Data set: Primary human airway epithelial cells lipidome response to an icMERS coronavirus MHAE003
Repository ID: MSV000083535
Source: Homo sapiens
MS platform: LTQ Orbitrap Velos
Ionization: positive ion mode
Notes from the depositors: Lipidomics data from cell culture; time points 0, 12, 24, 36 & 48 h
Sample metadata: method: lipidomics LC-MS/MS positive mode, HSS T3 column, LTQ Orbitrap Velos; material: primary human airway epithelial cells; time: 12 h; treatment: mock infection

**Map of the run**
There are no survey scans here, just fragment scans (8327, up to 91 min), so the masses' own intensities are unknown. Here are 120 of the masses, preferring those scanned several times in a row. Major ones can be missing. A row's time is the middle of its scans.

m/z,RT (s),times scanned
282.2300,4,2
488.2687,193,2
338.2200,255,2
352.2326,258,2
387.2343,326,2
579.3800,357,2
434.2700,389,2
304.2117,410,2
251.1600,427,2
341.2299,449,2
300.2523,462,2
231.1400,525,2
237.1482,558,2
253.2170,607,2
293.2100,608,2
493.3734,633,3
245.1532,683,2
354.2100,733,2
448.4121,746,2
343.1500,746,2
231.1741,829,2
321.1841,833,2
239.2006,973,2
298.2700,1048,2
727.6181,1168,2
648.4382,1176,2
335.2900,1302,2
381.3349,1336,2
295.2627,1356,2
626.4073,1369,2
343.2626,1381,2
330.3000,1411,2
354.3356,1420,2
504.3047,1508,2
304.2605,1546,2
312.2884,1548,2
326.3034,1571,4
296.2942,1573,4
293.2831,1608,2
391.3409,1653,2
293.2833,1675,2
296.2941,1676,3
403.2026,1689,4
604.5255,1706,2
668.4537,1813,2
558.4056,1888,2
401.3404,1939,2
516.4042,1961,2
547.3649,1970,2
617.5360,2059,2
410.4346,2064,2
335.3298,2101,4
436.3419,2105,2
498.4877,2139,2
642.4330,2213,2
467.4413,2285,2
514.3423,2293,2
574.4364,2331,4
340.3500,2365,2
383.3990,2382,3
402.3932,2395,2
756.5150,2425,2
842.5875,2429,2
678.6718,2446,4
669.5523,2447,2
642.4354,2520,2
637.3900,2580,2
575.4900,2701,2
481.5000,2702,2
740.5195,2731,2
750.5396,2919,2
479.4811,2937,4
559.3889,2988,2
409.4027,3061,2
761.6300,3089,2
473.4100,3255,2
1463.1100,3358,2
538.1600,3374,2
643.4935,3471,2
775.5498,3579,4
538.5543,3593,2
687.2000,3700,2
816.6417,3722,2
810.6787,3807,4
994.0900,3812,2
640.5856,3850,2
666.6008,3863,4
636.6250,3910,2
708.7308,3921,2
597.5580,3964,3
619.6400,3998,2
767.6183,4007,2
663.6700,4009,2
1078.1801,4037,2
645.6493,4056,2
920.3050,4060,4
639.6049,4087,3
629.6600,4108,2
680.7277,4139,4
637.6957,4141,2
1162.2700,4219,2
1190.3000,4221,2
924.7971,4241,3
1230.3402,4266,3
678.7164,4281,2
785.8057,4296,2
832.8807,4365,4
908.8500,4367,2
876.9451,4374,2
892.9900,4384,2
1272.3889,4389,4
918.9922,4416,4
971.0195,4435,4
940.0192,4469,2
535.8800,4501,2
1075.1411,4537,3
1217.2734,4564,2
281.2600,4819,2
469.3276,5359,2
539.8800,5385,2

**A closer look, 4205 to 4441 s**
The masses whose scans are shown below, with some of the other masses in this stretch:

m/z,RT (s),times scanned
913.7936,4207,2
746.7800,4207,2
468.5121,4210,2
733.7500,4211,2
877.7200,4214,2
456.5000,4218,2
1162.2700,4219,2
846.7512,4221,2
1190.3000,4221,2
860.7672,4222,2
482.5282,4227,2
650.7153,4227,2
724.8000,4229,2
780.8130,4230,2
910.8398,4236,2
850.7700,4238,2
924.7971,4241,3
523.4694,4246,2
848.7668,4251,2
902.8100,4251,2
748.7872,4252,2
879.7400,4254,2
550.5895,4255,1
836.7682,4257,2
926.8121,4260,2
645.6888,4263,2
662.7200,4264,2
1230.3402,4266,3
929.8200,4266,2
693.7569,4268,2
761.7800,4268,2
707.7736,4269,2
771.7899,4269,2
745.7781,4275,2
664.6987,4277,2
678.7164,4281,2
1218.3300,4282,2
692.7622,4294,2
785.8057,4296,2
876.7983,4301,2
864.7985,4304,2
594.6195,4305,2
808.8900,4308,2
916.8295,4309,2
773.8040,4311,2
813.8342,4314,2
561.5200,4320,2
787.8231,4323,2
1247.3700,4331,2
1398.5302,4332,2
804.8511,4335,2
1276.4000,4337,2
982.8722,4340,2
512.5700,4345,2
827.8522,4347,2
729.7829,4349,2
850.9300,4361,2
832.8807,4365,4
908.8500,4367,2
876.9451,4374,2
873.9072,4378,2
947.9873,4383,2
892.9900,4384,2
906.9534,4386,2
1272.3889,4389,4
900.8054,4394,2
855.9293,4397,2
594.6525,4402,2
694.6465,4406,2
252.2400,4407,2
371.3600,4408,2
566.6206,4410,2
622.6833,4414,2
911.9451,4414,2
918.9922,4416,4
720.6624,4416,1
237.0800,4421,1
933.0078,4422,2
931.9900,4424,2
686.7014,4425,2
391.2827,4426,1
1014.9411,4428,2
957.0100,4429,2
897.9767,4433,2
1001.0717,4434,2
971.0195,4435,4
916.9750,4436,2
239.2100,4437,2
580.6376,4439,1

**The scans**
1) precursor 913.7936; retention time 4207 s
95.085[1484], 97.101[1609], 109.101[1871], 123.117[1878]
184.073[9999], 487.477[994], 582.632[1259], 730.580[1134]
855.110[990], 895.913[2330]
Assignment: Low-mass fragments fit 123.117 C9H15+, 109.101 C8H13+, 97.101 C7H13+, 95.085 C7H11+.

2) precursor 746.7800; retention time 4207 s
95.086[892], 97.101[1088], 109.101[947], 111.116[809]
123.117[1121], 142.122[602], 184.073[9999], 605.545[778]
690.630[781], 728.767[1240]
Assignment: Low-mass fragments fit 123.117 C9H15+, 111.116 C8H15+, 109.101 C8H13+, 97.101 C7H13+, 95.086 C7H11+.

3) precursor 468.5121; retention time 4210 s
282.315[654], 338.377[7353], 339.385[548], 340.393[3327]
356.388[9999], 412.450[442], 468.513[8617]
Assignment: Ion C31H66NO+, likely [M]+ of C31H66NO; structure open. Estimated probability 0.85.
Peak assignments: 282.315 C19H40N+ (loss of C12H26O) | 338.377 C23H48N+ (loss of C8H18O) | 340.393 C23H50N+ (loss of C8H16O) | 356.388 C23H50NO+ (loss of C8H16) | 412.450 C27H58NO+ (loss of C4H8) | 468.513 C31H66NO+ (precursor)

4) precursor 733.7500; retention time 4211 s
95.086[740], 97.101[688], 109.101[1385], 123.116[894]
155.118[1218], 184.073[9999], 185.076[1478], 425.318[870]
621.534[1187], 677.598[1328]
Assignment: Low-mass fragments fit 123.116 C9H15+, 109.101 C8H13+, 97.101 C7H13+, 95.086 C7H11+.

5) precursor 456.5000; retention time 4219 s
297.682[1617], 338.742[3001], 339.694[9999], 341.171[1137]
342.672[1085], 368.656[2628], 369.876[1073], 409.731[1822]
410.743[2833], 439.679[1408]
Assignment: Reads as inorganic or metal-containing ion. Estimated probability 0.65.

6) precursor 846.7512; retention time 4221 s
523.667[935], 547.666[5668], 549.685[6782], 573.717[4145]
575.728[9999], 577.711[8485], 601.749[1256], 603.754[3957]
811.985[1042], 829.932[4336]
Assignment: Ion formula C53H100NO6+; adduct and structure open. A better scan would help confirm this.

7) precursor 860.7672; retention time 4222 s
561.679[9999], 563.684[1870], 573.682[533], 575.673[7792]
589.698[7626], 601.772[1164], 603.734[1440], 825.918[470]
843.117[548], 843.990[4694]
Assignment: Ion formula C54H102NO6+; adduct and structure open. A better scan would help confirm this.

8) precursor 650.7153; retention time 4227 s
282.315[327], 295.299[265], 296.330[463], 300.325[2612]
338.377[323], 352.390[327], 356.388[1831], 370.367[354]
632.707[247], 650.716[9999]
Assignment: Tentative formulas, best first: C44H92NO+, score 0.88. Assuming C44H92NO+: peaks explained: 632.707 C44H90N+, 356.388 C23H50NO+, 338.377 C23H48N+, 300.325 C19H42NO+, 296.330 C20H42N+, 295.299 C20H39O+, 282.315 C19H40N+.

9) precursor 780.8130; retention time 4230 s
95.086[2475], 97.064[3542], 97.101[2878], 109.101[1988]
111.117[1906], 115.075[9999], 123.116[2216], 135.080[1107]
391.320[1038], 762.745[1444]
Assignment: Low-mass fragments fit 123.116 C9H15+, 111.117 C8H15+, 109.101 C8H13+, 97.101 C7H13+, 95.086 C7H11+.

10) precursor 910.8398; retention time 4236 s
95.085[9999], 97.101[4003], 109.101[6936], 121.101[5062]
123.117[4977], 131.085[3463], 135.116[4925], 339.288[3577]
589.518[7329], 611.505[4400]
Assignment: Low-mass fragments fit 135.116 C10H15+, 131.085 C10H11+, 123.117 C9H15+, 121.101 C9H13+, 109.101 C8H13+, 97.101 C7H13+, 95.085 C7H11+.

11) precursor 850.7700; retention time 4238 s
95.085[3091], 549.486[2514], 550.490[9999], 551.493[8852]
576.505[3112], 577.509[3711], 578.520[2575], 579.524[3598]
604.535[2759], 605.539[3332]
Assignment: Best ion formula, uncertain: C53H102NO6+. The selected precursor is its M+2 isotope peak. Estimated probability 0.69.

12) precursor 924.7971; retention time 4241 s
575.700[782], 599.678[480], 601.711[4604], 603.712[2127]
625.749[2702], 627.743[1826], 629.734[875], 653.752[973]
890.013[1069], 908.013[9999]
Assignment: Best ion formula, uncertain: C59H106NO6+.

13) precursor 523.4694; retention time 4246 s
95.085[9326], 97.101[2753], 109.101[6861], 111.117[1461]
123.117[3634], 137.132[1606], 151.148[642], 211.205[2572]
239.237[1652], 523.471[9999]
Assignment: Best ion formula, uncertain: C33H63O4+.
Peak assignments: 95.085 C7H11+ | 97.101 C7H13+ | 109.101 C8H13+ | 111.117 C8H15+ | 123.117 C9H15+ | 137.132 C10H17+ | 151.148 C11H19+ | 211.205 C14H27O+ | 239.237 C16H31O+ | 523.471 C33H63O4+ (precursor)

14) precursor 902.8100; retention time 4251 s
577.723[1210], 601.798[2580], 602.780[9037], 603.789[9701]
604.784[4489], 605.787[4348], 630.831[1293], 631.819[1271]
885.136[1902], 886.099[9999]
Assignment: Best ion formula, uncertain: C57H108NO6+. A better scan would help confirm this.

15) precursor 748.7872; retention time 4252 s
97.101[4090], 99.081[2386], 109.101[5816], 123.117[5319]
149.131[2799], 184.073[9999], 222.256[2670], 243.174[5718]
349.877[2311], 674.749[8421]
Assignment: Low-mass fragments fit 149.131 C11H17+, 123.117 C9H15+, 109.101 C8H13+, 99.081 C6H11O+, 97.101 C7H13+.

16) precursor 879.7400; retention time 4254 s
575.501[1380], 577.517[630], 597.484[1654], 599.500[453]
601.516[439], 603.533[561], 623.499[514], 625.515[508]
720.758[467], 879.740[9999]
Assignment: Ion C55H100NaO6+, likely [M+Na]+ of C55H100O6; structure open. Estimated probability 0.94.
Peak assignments: 623.499 C39H68NaO4+ | 879.740 C55H100NaO6+ (precursor)

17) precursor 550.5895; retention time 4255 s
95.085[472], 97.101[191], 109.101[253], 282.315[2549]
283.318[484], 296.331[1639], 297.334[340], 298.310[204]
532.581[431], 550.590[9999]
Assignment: Ion formula C37H76NO+; adduct and structure open. Estimated probability 0.93.
Peak assignments: 95.085 C7H11+ | 97.101 C7H13+ | 109.101 C8H13+ | 282.315 C19H40N+ | 296.331 C20H42N+ | 298.310 C19H40NO+ | 532.581 C37H74N+ (loss of H2O) | 550.590 C37H76NO+ (precursor)

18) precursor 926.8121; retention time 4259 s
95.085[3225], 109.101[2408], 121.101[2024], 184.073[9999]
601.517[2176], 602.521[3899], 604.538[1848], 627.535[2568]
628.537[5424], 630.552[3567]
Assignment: triacylglycerol; TG 56:5; C59H104O6; [M+NH4]+.
Peak assignments: 95.085 C7H11+ | 109.101 C8H13+ | 121.101 C9H13+ | 601.517 C39H69O4+ | 604.538 C39H72O4+• | 627.535 C41H71O4+

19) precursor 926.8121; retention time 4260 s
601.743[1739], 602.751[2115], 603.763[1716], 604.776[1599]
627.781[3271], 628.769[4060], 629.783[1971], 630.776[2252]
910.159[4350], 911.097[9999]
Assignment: Best ion formula, uncertain: C59H108NO6+.

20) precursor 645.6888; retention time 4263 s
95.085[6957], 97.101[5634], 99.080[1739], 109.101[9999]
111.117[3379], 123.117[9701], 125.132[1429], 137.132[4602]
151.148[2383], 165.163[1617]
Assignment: Best ion formula, uncertain: C45H89O+. Estimated probability 0.56.
Peak assignments: 95.085 C7H11+ | 97.101 C7H13+ | 99.080 C6H11O+ | 109.101 C8H13+ | 111.117 C8H15+ | 123.117 C9H15+ | 125.132 C9H17+ | 137.132 C10H17+ | 151.148 C11H19+ | 165.163 C12H21+

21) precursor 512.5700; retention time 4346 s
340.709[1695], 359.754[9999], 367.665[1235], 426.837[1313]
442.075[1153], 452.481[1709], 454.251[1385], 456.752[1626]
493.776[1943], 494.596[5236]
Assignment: Reads as inorganic or metal-containing ion. Estimated probability 0.65.

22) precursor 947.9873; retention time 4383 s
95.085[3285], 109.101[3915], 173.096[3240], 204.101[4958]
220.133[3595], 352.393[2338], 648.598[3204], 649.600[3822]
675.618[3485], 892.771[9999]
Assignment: Low-mass fragments fit 109.101 C8H13+, 95.085 C7H11+.

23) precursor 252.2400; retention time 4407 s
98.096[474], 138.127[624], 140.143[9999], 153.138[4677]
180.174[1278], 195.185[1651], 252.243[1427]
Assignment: Ion C15H30N3+, likely [M+H]+ of C15H29N3; structure open. Estimated probability 0.76.
Peak assignments: 98.096 C6H12N+ (loss of C9H18N2) | 138.127 C9H16N+ (loss of C6H14N2) | 140.143 C9H18N+ (loss of C6H12N2) | 153.138 C9H17N2+ (loss of C6H13N) | 180.174 C12H22N+ (loss of C3H8N2) | 195.185 C12H23N2+ (loss of C3H7N) | 252.243 C15H30N3+ (precursor)

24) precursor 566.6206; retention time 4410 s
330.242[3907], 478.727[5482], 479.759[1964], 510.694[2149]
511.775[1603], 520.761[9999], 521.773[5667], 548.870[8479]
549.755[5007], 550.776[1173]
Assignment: Reads as inorganic or metal-containing ion. Estimated probability 0.65.

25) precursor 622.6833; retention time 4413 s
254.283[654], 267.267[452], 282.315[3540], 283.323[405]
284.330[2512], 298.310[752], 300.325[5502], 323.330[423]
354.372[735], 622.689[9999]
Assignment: Best ion formula, uncertain: C42H88NO+. Estimated probability 0.57.
Peak assignments: 254.283 C17H36N+ | 267.267 C18H35O+ | 282.315 C19H40N+ | 284.330 C19H42N+ | 298.310 C19H40NO+ | 300.325 C19H42NO+ | 323.330 C22H43O+ | 354.372 C23H48NO+ | 622.689 C42H88NO+ (precursor)

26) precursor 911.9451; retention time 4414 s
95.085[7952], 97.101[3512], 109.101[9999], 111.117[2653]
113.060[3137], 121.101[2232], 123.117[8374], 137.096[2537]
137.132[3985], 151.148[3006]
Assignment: Low-mass fragments fit 151.148 C11H19+, 137.132 C10H17+, 123.117 C9H15+, 121.101 C9H13+, 111.117 C8H15+, 109.101 C8H13+, 97.101 C7H13+, 95.085 C7H11+.

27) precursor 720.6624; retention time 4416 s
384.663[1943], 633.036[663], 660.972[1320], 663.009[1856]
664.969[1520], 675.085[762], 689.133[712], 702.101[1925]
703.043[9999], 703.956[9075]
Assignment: Best ion formula, uncertain: C49H86NO2+. A better scan would help confirm this.

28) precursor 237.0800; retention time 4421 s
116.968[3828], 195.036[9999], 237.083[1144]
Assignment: Reads as inorganic or metal-containing ion. Estimated probability 0.93.

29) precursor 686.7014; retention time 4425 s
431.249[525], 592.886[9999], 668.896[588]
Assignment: Reads as inorganic or metal-containing ion. Estimated probability 0.65.

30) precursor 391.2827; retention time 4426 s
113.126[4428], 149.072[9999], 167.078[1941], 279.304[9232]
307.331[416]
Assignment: Best ion formula, uncertain: C24H39O4+. A better scan would help confirm this. Much of the strong signal is not assigned to this ion.

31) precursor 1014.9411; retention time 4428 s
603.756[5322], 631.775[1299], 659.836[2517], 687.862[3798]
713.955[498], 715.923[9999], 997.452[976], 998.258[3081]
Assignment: Best ion formula, uncertain: C65H124NO6+.

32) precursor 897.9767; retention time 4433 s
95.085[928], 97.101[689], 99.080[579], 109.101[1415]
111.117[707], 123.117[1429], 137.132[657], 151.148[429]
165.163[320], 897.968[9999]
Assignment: Low-mass fragments fit 165.163 C12H21+, 151.148 C11H19+, 137.132 C10H17+, 123.117 C9H15+, 111.117 C8H15+, 109.101 C8H13+, 97.101 C7H13+, 95.085 C7H11+.

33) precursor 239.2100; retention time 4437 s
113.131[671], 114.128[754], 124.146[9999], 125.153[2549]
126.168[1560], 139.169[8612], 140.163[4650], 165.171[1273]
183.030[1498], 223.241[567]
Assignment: Ion formula C14H27N2O+; adduct and structure open. A better scan would help confirm this. Much of the strong signal is not assigned to this ion.

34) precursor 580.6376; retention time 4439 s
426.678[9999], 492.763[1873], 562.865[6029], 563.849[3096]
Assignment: Best ion formula, uncertain: C39H82NO+. A better scan would help confirm this.

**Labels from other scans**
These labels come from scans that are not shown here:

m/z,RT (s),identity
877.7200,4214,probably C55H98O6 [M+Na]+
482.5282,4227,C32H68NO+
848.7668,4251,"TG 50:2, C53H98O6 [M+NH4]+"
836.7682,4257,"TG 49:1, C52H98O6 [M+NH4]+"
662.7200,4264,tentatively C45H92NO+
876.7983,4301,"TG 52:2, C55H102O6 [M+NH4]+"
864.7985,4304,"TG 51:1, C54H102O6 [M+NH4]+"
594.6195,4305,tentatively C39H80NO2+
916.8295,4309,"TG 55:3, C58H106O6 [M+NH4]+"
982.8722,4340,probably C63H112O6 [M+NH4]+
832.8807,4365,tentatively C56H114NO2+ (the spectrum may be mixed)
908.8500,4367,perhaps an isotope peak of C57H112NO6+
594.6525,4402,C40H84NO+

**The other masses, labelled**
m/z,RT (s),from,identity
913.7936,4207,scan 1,unlabelled
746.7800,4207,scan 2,unlabelled
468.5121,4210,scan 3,probably C31H66NO [M]+
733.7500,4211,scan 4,unlabelled
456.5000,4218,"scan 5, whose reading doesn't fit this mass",unlabelled
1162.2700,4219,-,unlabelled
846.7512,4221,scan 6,probably C53H100NO6+
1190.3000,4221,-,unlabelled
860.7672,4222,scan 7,probably C54H102NO6+
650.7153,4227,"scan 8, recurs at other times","unlabelled (perhaps background, or a peak's tail)"
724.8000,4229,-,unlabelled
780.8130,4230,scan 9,unlabelled
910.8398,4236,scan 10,unlabelled
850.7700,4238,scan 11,perhaps an isotope peak of C53H102NO6+
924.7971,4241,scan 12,tentatively C59H106NO6+
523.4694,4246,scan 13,tentatively C33H63O4+
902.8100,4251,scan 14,tentatively C57H108NO6+
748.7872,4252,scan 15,unlabelled
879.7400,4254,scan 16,probably C55H100O6 [M+Na]+
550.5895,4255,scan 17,C37H76NO+
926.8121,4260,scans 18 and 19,"TG 56:5, C59H104O6 [M+NH4]+"
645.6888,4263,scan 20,tentatively C45H89O+
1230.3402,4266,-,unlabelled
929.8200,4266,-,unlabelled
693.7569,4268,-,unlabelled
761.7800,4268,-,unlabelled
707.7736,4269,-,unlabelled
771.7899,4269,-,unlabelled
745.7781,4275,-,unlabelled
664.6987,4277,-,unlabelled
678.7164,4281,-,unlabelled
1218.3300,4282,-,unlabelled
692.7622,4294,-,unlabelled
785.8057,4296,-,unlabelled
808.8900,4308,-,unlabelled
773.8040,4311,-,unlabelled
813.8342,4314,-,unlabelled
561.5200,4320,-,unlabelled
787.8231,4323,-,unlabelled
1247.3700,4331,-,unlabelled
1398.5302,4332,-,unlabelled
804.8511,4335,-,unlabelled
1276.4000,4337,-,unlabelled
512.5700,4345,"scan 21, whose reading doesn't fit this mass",unlabelled
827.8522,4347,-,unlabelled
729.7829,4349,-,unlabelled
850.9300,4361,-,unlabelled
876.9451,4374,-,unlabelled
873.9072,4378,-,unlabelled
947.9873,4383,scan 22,unlabelled
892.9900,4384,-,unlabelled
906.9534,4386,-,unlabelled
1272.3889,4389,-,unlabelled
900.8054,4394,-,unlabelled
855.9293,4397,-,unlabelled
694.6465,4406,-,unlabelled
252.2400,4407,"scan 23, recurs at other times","probably C15H29N3 [M+H]+ (perhaps background, or a peak's tail)"
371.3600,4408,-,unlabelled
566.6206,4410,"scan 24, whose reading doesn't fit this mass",unlabelled
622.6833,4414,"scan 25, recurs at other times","tentatively C42H88NO+ (perhaps background, or a peak's tail)"
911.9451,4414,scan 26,unlabelled
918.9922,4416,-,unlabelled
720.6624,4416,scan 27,tentatively C49H86NO2+
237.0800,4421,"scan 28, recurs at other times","probably an inorganic or metal-containing ion (perhaps background, or a peak's tail)"
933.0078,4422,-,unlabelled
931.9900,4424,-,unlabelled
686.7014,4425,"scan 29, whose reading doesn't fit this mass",unlabelled
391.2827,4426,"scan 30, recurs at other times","tentatively C24H39O4+ (the spectrum may be mixed) (perhaps background, or a peak's tail)"
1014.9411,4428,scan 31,tentatively C65H124NO6+
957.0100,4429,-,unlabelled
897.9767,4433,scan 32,unlabelled
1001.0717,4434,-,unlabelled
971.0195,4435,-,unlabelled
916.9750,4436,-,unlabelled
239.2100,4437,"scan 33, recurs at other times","probably C14H27N2O+ (the spectrum may be mixed) (perhaps background, or a peak's tail)"
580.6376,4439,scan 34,tentatively C39H82NO+